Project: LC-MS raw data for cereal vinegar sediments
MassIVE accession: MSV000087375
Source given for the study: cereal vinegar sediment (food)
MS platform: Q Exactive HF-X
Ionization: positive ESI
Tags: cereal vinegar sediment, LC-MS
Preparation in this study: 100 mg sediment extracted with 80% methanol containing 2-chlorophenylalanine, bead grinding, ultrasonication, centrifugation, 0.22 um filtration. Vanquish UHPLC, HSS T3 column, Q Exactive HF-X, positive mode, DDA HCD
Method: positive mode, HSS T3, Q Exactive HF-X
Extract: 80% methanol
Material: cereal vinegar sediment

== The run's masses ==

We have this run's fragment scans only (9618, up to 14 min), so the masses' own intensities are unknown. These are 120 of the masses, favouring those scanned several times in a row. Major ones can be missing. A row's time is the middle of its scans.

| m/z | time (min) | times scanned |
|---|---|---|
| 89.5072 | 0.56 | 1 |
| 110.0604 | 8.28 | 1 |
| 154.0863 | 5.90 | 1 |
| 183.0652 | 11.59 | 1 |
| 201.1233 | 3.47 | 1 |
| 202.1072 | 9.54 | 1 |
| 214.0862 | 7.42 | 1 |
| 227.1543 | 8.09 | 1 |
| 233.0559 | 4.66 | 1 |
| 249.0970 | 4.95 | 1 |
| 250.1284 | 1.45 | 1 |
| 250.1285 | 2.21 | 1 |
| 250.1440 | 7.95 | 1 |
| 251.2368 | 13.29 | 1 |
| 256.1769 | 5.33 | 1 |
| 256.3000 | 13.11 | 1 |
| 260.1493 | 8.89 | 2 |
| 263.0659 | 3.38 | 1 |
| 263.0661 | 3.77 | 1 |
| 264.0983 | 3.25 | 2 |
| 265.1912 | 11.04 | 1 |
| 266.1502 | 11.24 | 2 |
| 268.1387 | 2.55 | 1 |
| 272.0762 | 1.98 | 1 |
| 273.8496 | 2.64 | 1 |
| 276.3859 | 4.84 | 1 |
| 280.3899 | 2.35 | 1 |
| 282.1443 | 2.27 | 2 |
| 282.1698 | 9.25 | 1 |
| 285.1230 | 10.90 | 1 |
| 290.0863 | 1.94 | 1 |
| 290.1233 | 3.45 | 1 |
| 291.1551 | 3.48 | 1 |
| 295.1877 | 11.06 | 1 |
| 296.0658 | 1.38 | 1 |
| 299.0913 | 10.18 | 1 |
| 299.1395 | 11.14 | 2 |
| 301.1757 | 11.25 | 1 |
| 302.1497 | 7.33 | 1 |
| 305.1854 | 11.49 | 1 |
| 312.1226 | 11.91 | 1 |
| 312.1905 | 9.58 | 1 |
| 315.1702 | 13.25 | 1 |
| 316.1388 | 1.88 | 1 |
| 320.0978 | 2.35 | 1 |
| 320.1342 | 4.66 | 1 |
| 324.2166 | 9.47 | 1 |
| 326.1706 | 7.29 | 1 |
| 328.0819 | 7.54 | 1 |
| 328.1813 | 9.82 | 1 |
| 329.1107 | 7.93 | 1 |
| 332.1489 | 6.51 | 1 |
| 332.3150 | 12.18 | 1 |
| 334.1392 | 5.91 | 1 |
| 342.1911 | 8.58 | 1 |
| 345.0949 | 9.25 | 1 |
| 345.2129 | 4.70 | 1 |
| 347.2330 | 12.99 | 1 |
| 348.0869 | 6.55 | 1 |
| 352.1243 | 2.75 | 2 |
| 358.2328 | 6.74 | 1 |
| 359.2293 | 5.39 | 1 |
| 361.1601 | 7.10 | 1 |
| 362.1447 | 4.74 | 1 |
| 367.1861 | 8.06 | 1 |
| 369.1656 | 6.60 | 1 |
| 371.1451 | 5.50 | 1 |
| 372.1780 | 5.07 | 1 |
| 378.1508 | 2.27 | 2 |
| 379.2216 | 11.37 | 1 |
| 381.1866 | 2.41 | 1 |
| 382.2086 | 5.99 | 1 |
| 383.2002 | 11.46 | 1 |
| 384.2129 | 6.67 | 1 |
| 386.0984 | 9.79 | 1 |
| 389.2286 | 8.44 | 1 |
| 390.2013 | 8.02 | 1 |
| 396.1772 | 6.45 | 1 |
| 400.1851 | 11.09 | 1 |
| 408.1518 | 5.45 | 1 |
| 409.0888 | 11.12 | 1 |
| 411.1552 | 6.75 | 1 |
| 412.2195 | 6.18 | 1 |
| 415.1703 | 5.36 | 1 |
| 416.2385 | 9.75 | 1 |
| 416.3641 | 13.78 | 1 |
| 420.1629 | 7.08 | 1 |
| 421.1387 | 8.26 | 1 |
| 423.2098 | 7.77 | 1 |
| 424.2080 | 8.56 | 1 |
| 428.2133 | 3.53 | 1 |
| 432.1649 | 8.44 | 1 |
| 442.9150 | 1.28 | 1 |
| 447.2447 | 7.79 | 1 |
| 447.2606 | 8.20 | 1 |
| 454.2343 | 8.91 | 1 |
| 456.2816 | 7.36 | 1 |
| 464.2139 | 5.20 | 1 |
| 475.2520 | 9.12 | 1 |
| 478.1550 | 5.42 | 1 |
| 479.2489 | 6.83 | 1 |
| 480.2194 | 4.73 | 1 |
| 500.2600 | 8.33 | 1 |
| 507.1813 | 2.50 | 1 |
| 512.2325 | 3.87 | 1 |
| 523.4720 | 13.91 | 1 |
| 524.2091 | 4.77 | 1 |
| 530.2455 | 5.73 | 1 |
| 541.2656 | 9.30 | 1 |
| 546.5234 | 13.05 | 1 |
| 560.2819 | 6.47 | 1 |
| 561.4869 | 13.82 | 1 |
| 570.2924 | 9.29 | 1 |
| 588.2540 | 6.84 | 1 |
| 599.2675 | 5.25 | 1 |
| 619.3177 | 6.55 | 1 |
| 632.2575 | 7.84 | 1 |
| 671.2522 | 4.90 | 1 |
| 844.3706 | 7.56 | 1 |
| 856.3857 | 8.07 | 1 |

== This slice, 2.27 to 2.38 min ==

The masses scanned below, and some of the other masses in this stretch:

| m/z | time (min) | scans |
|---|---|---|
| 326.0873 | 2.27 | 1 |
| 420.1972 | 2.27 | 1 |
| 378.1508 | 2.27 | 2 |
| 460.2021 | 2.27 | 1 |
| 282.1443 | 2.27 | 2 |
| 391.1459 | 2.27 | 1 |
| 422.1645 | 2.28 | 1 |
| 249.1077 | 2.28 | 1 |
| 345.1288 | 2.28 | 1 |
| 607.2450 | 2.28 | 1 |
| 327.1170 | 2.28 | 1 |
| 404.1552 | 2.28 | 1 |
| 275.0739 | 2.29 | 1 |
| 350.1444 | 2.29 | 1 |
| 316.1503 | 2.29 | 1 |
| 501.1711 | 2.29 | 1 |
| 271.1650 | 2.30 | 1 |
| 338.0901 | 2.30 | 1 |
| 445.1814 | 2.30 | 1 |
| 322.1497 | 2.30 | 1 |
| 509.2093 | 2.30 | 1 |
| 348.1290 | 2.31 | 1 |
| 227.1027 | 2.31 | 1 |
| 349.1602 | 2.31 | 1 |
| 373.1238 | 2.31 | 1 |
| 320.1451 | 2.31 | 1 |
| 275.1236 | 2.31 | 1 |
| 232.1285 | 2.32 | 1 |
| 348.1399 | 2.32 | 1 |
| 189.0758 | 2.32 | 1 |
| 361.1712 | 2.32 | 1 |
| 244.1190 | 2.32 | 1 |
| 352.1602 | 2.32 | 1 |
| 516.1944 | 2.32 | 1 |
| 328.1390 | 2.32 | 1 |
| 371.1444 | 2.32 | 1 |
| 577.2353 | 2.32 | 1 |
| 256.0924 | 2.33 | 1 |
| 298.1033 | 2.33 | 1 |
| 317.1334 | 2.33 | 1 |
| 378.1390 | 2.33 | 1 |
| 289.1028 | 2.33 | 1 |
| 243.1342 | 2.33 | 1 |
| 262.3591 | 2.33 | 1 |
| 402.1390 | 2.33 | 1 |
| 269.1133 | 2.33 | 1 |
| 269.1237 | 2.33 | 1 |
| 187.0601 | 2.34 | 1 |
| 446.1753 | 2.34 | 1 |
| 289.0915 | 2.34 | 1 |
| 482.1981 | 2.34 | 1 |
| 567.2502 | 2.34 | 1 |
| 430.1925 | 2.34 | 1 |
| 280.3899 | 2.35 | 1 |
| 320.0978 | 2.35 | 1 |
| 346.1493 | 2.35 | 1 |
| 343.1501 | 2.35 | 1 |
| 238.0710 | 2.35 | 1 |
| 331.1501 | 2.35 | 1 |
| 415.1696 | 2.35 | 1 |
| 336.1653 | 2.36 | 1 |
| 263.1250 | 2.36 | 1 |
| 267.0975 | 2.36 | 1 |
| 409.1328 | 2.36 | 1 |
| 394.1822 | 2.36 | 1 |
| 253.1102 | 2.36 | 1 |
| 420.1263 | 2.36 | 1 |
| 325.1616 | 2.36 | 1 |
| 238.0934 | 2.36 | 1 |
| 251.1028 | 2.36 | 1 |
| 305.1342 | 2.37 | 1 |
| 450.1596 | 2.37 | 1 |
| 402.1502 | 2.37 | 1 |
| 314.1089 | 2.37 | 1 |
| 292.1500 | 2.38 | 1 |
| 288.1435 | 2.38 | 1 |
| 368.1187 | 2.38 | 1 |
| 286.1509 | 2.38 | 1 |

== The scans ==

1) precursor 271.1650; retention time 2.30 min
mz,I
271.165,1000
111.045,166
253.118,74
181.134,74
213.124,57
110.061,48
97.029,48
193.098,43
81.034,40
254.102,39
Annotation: Small ions: 111.045 C6H7O2+, 110.061 C6H8NO+, 97.029 C5H5O2+, 81.034 C5H5O+. No formula scored well. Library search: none.

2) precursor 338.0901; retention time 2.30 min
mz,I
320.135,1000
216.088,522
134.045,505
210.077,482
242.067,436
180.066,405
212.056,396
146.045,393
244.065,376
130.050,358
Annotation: Small ions: 130.050 C5H8NO3+. No formula scored well. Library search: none.

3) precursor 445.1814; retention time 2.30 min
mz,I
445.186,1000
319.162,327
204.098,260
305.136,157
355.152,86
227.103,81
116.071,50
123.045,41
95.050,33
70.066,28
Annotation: Small ions: 123.045 C7H7O2+, 116.071 C5H10NO2+, 95.050 C6H7O+, 70.066 C4H8N+. No formula scored well. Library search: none.

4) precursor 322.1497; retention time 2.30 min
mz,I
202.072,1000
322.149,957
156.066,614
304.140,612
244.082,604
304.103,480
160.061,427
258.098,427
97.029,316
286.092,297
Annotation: Losses from the precursor: H2O to 304.140. Small ions: 160.061 C6H10NO4+, 97.029 C5H5O2+. No formula scored well. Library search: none.

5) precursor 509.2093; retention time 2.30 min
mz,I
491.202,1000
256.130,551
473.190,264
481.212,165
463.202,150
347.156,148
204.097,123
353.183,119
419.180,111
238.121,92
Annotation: Losses from the precursor: H2O to 491.202, 2 H2O to 473.190. No formula scored well. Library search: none.

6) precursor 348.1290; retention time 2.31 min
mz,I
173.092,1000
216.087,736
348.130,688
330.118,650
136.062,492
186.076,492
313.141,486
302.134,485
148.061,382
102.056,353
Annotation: The ion is C14H22NO9+. This ion alone may not settle the call. Estimated probability 0.93.
Peak assignments: 348.130 C14H22NO9+ precursor; 216.087 C9H14NO5+; 186.076 C8H12NO4+; 148.061 C5H10NO4+; 102.056 C4H8NO2+

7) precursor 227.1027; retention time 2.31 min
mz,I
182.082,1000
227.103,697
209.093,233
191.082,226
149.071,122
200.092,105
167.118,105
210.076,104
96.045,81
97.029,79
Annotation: The ion is C10H15N2O4+. Estimated probability 1.00.
Peak assignments: 227.103 C10H15N2O4+ precursor; 210.076 C10H12NO4+ (loss of NH3); 209.093 C10H13N2O3+ (loss of H2O); 200.092 C9H14NO4+ (loss of HCN); 191.082 C10H11N2O2+ (loss of 2 H2O); 182.082 C9H12NO3+ (loss of CH3NO); 149.071 C8H9N2O+ (loss of C2H6O3); 97.029 C5H5O2+; 96.045 C5H6NO+

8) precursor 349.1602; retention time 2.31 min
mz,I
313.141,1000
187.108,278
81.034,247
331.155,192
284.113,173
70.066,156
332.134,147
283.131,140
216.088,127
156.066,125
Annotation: The ion is C14H25N2O8+. Estimated probability 0.92.
Peak assignments: 313.141 C14H21N2O6+ (loss of 2 H2O); 283.131 C13H19N2O5+; 216.088 C9H14NO5+; 187.108 C8H15N2O3+; 156.066 C7H10NO3+; 81.034 C5H5O+; 70.066 C4H8N+

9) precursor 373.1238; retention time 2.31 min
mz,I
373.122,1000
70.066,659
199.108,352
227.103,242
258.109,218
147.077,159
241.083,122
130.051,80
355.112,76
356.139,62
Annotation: Losses from the precursor: C5H8O4 to 241.083. Small ions: 147.077 C5H11N2O3+, 130.051 C5H8NO3+, 70.066 C4H8N+. No formula scored well. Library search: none.

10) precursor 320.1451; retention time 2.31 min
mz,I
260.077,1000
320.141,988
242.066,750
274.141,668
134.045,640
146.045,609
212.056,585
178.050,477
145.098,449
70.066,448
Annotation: Losses from the precursor: CH2O2 to 274.141. Small ions: 145.098 C6H13N2O2+, 70.066 C4H8N+. No formula scored well. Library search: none.

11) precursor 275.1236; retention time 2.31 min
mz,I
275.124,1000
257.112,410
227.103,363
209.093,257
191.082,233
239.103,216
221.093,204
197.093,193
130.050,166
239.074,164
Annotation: Ion C11H19N2O6+, likely [M+H]+ of C11H18N2O6; structure open. Estimated probability 0.86.
Peak assignments: 275.124 C11H19N2O6+ precursor; 239.103 C11H15N2O4+ (loss of 2 H2O); 227.103 C10H15N2O4+ (loss of CH4O2); 221.093 C11H13N2O3+ (loss of 3 H2O); 209.093 C10H13N2O3+; 197.093 C9H13N2O3+ (loss of C2H6O3); 191.082 C10H11N2O2+; 130.050 C5H8NO3+

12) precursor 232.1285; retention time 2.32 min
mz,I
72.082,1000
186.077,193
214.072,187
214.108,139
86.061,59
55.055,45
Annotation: Ion C9H18N3O4+, likely [M+H]+ of C9H17N3O4; structure open. Estimated probability 0.74.
Peak assignments: 186.077 C8H12NO4+ (loss of CH6N2); 86.061 C4H8NO+; 72.082 C4H10N+; 55.055 C4H7+

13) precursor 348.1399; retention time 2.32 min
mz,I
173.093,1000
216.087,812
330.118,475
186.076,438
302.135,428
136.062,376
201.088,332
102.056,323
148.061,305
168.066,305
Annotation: Tentative composition C13H22N3O8+. Estimated probability 0.69.
Peak assignments: 216.087 C9H14NO5+; 201.088 C8H13N2O4+; 186.076 C8H12NO4+; 173.093 C7H13N2O3+; 168.066 C8H10NO3+; 148.061 C5H10NO4+; 102.056 C4H8NO2+

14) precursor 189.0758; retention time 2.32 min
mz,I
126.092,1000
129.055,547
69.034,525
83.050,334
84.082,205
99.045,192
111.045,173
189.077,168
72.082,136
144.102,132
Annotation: Losses from the precursor: C2H4O2 to 129.055. Small ions: 129.055 C6H9O3+, 126.092 C7H12NO+, 111.045 C6H7O2+, 99.045 C5H7O2+, 84.082 C5H10N+, 83.050 C5H7O+, 69.034 C4H5O+. No formula scored well. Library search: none.

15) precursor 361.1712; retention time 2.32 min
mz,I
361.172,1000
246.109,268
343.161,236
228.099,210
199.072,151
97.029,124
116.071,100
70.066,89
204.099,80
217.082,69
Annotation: Tentative composition C14H25N4O7+. This ion alone may not settle the call. Estimated probability 0.84.
Peak assignments: 361.172 C14H25N4O7+ precursor; 246.109 C9H16N3O5+; 228.099 C9H14N3O4+; 217.082 C8H13N2O5+; 204.099 C7H14N3O4+; 199.072 C8H11N2O4+; 116.071 C5H10NO2+; 97.029 C5H5O2+; 70.066 C4H8N+

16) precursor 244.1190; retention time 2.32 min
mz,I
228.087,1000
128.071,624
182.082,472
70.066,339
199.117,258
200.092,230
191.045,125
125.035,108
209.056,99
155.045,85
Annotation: Tentative composition C11H18NO5+. A better scan would help confirm this. Estimated probability 0.80.
Peak assignments: 228.087 C10H14NO5+ (loss of CH4); 200.092 C9H14NO4+ (loss of C2H4O); 182.082 C9H12NO3+ (loss of C2H6O2); 128.071 C6H10NO2+; 70.066 C4H8N+

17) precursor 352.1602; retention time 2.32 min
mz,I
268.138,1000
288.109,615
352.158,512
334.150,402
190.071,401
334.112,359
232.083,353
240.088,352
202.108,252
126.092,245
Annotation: Losses from the precursor: H2O to 334.150. Small ions: 126.092 C7H12NO+. No formula scored well. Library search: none.

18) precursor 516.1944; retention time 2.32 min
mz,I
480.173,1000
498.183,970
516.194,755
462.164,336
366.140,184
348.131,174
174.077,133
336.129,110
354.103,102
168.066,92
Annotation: Ion C19H34NO15+, likely [M+H]+ of C19H33NO15; structure open. Estimated probability 0.89. Class: Organooxygen compounds.
Peak assignments: 516.194 C19H34NO15+ precursor; 498.183 C19H32NO14+ (loss of H2O); 480.173 C19H30NO13+ (loss of 2 H2O); 462.164 C19H28NO12+ (loss of 3 H2O); 366.140 C14H24NO10+; 354.103 C12H20NO11+; 348.131 C14H22NO9+; 174.077 C7H12NO4+; 168.066 C8H10NO3+

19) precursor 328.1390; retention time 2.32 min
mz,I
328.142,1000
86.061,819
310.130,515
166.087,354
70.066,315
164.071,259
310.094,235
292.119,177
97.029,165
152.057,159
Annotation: Tentative composition C15H22NO7+. Estimated probability 0.58.
Peak assignments: 328.142 C15H22NO7+ precursor; 310.130 C15H20NO6+ (loss of H2O); 292.119 C15H18NO5+ (loss of 2 H2O); 166.087 C9H12NO2+; 164.071 C9H10NO2+; 152.057 C4H10NO5+; 97.029 C5H5O2+; 86.061 C4H8NO+; 70.066 C4H8N+

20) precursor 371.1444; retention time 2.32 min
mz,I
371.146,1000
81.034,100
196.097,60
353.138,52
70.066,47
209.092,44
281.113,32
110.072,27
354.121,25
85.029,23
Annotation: Tentative composition C16H23N2O8+. This ion alone may not settle the call. Estimated probability 0.88.
Peak assignments: 371.146 C16H23N2O8+ precursor; 209.092 C10H13N2O3+; 196.097 C10H14NO3+; 85.029 C4H5O2+; 81.034 C5H5O+; 70.066 C4H8N+

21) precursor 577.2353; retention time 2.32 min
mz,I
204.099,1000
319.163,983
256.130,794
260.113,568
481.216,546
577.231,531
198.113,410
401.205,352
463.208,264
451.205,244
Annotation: Losses from the precursor: C6H8O6 to 401.205. Ranked ion formulas (unconfirmed): C23H37N4O13+, score 0.10. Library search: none.

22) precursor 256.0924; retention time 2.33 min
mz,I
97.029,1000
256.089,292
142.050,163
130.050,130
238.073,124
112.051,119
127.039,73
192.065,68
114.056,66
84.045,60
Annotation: Tentative composition C10H14N3O5+. Estimated probability 0.64.
Peak assignments: 142.050 C6H8NO3+; 130.050 C5H8NO3+; 127.039 C6H7O3+; 114.056 C5H8NO2+; 112.051 C4H6N3O+; 97.029 C5H5O2+; 84.045 C4H6NO+

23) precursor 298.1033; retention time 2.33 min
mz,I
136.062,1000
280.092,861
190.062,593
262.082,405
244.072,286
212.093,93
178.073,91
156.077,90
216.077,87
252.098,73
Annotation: Losses from the precursor: 3 H2O to 244.072. Small ions: 156.077 C6H10N3O2+, 136.062 C5H6N5+. No formula scored well. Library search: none.

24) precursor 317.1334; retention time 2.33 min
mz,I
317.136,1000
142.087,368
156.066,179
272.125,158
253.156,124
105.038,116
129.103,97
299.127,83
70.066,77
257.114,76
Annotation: Losses from the precursor: C2H4O2 to 257.114. Small ions: 156.066 C7H10NO3+, 142.087 C7H12NO2+, 129.103 C6H13N2O+, 70.066 C4H8N+. No formula scored well. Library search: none.

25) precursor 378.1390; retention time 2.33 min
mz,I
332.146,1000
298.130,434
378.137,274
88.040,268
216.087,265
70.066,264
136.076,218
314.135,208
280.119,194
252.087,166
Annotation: Tentative composition C15H24NO10+. This ion alone may not settle the call. Estimated probability 0.85.
Peak assignments: 378.137 C15H24NO10+ precursor; 298.130 C14H20NO6+ (loss of CH4O4); 280.119 C14H18NO5+; 252.087 C12H14NO5+; 216.087 C9H14NO5+; 136.076 C8H10NO+; 88.040 C3H6NO2+; 70.066 C4H8N+

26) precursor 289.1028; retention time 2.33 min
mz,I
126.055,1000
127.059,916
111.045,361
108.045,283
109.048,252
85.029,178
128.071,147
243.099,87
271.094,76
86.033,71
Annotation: Small ions: 128.071 C6H10NO2+, 126.055 C6H8NO2+, 111.045 C6H7O2+, 108.045 C6H6NO+, 85.029 C4H5O2+. No formula scored well. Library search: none.

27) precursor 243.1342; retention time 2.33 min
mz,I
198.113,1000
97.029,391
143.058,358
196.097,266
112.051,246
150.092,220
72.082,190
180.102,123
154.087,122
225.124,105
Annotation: The ion is C11H19N2O4+. Estimated probability 0.96.
Peak assignments: 225.124 C11H17N2O3+ (loss of H2O); 198.113 C10H16NO3+ (loss of CH3NO); 196.097 C10H14NO3+ (loss of CH5NO); 180.102 C10H14NO2+ (loss of CH5NO2); 154.087 C8H12NO2+ (loss of C3H7NO2); 150.092 C9H12NO+ (loss of C2H7NO3); 97.029 C5H5O2+; 72.082 C4H10N+

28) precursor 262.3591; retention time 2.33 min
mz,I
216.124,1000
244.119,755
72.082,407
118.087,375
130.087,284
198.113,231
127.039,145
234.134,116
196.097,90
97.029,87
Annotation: No formula scored well. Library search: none.

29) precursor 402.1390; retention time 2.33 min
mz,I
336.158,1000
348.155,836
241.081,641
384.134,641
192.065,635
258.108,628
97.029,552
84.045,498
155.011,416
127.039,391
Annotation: Small ions: 127.039 C6H7O3+, 97.029 C5H5O2+, 84.045 C4H6NO+. No formula scored well. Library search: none.

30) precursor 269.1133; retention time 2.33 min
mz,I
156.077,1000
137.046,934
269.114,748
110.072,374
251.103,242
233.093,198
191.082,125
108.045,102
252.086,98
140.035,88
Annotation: Tentative composition C12H17N2O5+. The call may need more than this one scan.

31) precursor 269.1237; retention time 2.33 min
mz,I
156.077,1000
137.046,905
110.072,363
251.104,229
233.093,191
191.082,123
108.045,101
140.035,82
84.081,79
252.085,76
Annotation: Small ions: 156.077 C6H10N3O2+, 140.035 C6H6NO3+, 137.046 C5H5N4O+, 110.072 C5H8N3+, 108.045 C6H6NO+, 84.081 C5H10N+. No formula scored well. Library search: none.

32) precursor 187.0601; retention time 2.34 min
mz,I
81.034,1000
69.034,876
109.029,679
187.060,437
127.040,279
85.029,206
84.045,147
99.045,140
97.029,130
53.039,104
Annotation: The ion is C8H11O5+. Estimated probability 1.00.
Peak assignments: 187.060 C8H11O5+ precursor; 127.040 C6H7O3+ (loss of C2H4O2); 109.029 C6H5O2+ (loss of C2H6O3); 99.045 C5H7O2+ (loss of C3H4O3); 97.029 C5H5O2+ (loss of C3H6O3); 85.029 C4H5O2+; 81.034 C5H5O+; 69.034 C4H5O+; 53.039 C4H5+

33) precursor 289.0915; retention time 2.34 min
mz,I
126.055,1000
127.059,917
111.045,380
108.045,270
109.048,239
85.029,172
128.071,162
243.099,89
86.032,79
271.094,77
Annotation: Small ions: 128.071 C6H10NO2+, 126.055 C6H8NO2+, 111.045 C6H7O2+, 108.045 C6H6NO+, 85.029 C4H5O2+. No formula scored well. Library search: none.

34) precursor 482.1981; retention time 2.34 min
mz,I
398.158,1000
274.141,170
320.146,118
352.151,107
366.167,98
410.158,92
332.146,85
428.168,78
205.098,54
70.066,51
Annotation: Losses from the precursor: C6H10O5 to 320.146. Small ions: 70.066 C4H8N+. No formula scored well. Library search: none.

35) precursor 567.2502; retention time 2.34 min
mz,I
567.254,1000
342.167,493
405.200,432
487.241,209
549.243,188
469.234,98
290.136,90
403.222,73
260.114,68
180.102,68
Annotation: Losses from the precursor: H2O to 549.243, C6H10O5 to 405.200. Ranked ion formulas (unconfirmed): C22H39N4O13+, score 0.43. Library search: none.

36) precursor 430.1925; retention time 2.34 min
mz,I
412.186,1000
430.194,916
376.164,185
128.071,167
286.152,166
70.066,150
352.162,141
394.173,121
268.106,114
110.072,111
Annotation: Tentative composition C17H28N5O8+. Estimated probability 0.53.
Peak assignments: 430.194 C17H28N5O8+ precursor; 412.186 C17H26N5O7+ (loss of H2O); 394.173 C17H24N5O6+ (loss of 2 H2O); 376.164 C17H22N5O5+ (loss of 3 H2O); 352.162 C15H22N5O5+ (loss of C2H6O3); 268.106 C10H14N5O4+; 128.071 C6H10NO2+; 110.072 C5H8N3+; 70.066 C4H8N+

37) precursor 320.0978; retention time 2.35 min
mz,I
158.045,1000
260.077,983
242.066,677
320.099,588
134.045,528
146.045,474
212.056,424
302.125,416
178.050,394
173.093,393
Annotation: The ion is C12H18NO9+. Estimated probability 0.98.
Peak assignments: 320.099 C12H18NO9+ precursor; 260.077 C10H14NO7+ (loss of C2H4O2); 242.066 C10H12NO6+ (loss of C2H6O3); 212.056 C9H10NO5+; 178.050 C9H8NO3+; 158.045 C6H8NO4+; 146.045 C5H8NO4+; 134.045 C4H8NO4+

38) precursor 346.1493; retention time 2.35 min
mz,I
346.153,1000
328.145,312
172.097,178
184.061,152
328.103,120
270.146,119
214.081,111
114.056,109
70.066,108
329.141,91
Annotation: Tentative composition C15H24NO8+.

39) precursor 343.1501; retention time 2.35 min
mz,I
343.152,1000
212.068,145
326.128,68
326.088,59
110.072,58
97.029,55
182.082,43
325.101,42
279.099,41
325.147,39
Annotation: Small ions: 110.072 C5H8N3+, 97.029 C5H5O2+. No formula scored well. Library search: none.

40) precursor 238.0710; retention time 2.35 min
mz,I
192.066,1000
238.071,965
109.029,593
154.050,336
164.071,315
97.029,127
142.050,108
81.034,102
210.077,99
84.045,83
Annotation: The ion is C11H12NO5+. Estimated probability 1.00. Class: Carboxylic acids and derivatives.
Peak assignments: 238.071 C11H12NO5+ precursor; 210.077 C10H12NO4+ (loss of CO); 192.066 C10H10NO3+ (loss of CH2O2); 164.071 C9H10NO2+ (loss of C2H2O3); 154.050 C7H8NO3+ (loss of C4H4O2); 142.050 C6H8NO3+ (loss of C5H4O2); 109.029 C6H5O2+; 97.029 C5H5O2+; 84.045 C4H6NO+; 81.034 C5H5O+

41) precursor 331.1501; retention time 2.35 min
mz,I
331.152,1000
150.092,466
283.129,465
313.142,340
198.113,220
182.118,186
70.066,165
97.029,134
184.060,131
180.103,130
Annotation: Tentative composition C14H23N2O7+. This ion alone may not settle the call. Estimated probability 0.87.
Peak assignments: 331.152 C14H23N2O7+ precursor; 313.142 C14H21N2O6+ (loss of H2O); 283.129 C13H19N2O5+ (loss of CH4O2); 198.113 C10H16NO3+; 184.060 C8H10NO4+; 182.118 C10H16NO2+; 180.103 C10H14NO2+; 150.092 C9H12NO+; 97.029 C5H5O2+; 70.066 C4H8N+

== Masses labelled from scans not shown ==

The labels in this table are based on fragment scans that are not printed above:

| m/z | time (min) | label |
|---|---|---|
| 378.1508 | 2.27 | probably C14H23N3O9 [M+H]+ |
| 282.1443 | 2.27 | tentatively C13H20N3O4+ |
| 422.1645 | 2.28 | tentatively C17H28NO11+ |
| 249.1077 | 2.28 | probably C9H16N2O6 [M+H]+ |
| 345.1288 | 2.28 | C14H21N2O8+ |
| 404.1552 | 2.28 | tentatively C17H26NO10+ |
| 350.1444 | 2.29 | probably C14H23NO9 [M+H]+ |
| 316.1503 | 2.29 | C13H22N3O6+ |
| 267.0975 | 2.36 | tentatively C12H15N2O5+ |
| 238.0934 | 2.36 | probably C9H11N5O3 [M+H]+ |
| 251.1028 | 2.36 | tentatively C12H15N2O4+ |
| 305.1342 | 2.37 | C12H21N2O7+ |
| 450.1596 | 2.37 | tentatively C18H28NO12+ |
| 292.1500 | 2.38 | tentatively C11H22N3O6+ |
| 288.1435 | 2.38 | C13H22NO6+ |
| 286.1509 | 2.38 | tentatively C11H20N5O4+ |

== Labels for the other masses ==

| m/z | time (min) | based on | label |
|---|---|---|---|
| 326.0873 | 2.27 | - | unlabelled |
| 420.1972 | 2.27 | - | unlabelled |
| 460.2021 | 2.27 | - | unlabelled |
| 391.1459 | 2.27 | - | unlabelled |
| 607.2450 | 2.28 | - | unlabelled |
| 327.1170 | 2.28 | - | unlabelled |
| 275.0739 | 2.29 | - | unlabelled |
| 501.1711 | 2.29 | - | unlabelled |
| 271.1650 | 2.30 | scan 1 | unlabelled |
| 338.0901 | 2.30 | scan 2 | unlabelled |
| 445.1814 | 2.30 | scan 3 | unlabelled |
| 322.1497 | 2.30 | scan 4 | unlabelled |
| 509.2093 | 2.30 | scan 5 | unlabelled |
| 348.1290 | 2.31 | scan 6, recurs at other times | probably C14H22NO9+ (perhaps background, or a peak's tail) |
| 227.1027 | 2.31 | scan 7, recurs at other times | C10H15N2O4+ (perhaps background, or a peak's tail) |
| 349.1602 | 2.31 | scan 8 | C14H25N2O8+ |
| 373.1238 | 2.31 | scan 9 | unlabelled |
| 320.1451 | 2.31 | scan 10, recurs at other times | unlabelled (perhaps background, or a peak's tail) |
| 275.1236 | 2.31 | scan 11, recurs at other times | probably C11H18N2O6 [M+H]+ (perhaps background, or a peak's tail) |
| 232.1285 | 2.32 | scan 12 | probably C9H17N3O4 [M+H]+ |
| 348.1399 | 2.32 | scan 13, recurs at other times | tentatively C13H22N3O8+ (perhaps background, or a peak's tail) |
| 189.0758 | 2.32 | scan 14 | unlabelled |
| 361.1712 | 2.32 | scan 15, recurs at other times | tentatively C14H25N4O7+ (perhaps background, or a peak's tail) |
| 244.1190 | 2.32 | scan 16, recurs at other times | tentatively C11H18NO5+ (perhaps background, or a peak's tail) |
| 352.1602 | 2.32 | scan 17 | unlabelled |
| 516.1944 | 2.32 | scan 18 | probably C19H33NO15 [M+H]+ |
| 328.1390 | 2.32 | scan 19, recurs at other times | tentatively C15H22NO7+ (perhaps background, or a peak's tail) |
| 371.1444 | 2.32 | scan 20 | tentatively C16H23N2O8+ |
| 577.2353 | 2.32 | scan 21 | unlabelled |
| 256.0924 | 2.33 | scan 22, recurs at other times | tentatively C10H14N3O5+ (perhaps background, or a peak's tail) |
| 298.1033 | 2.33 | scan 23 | unlabelled |
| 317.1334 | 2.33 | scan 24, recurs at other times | unlabelled (perhaps background, or a peak's tail) |
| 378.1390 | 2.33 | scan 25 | tentatively C15H24NO10+ |
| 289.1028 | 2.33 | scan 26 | unlabelled |
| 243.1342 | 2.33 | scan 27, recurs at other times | C11H19N2O4+ (perhaps background, or a peak's tail) |
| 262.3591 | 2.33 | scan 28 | unlabelled |
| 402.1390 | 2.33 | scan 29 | unlabelled |
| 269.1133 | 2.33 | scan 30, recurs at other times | tentatively C12H17N2O5+ (perhaps background, or a peak's tail) |
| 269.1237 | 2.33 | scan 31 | unlabelled |
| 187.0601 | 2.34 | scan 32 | C8H11O5+ |
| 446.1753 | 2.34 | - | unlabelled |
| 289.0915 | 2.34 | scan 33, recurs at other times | unlabelled (perhaps background, or a peak's tail) |
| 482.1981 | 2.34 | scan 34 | unlabelled |
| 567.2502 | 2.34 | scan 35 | unlabelled |
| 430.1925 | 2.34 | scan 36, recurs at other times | tentatively C17H28N5O8+ (perhaps background, or a peak's tail) |
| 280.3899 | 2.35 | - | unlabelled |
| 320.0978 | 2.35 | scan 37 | C12H18NO9+ |
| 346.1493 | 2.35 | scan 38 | tentatively C15H24NO8+ |
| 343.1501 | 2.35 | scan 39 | unlabelled |
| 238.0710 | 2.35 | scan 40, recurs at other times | C11H12NO5+ (perhaps background, or a peak's tail) |
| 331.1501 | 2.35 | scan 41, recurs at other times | tentatively C14H23N2O7+ (perhaps background, or a peak's tail) |
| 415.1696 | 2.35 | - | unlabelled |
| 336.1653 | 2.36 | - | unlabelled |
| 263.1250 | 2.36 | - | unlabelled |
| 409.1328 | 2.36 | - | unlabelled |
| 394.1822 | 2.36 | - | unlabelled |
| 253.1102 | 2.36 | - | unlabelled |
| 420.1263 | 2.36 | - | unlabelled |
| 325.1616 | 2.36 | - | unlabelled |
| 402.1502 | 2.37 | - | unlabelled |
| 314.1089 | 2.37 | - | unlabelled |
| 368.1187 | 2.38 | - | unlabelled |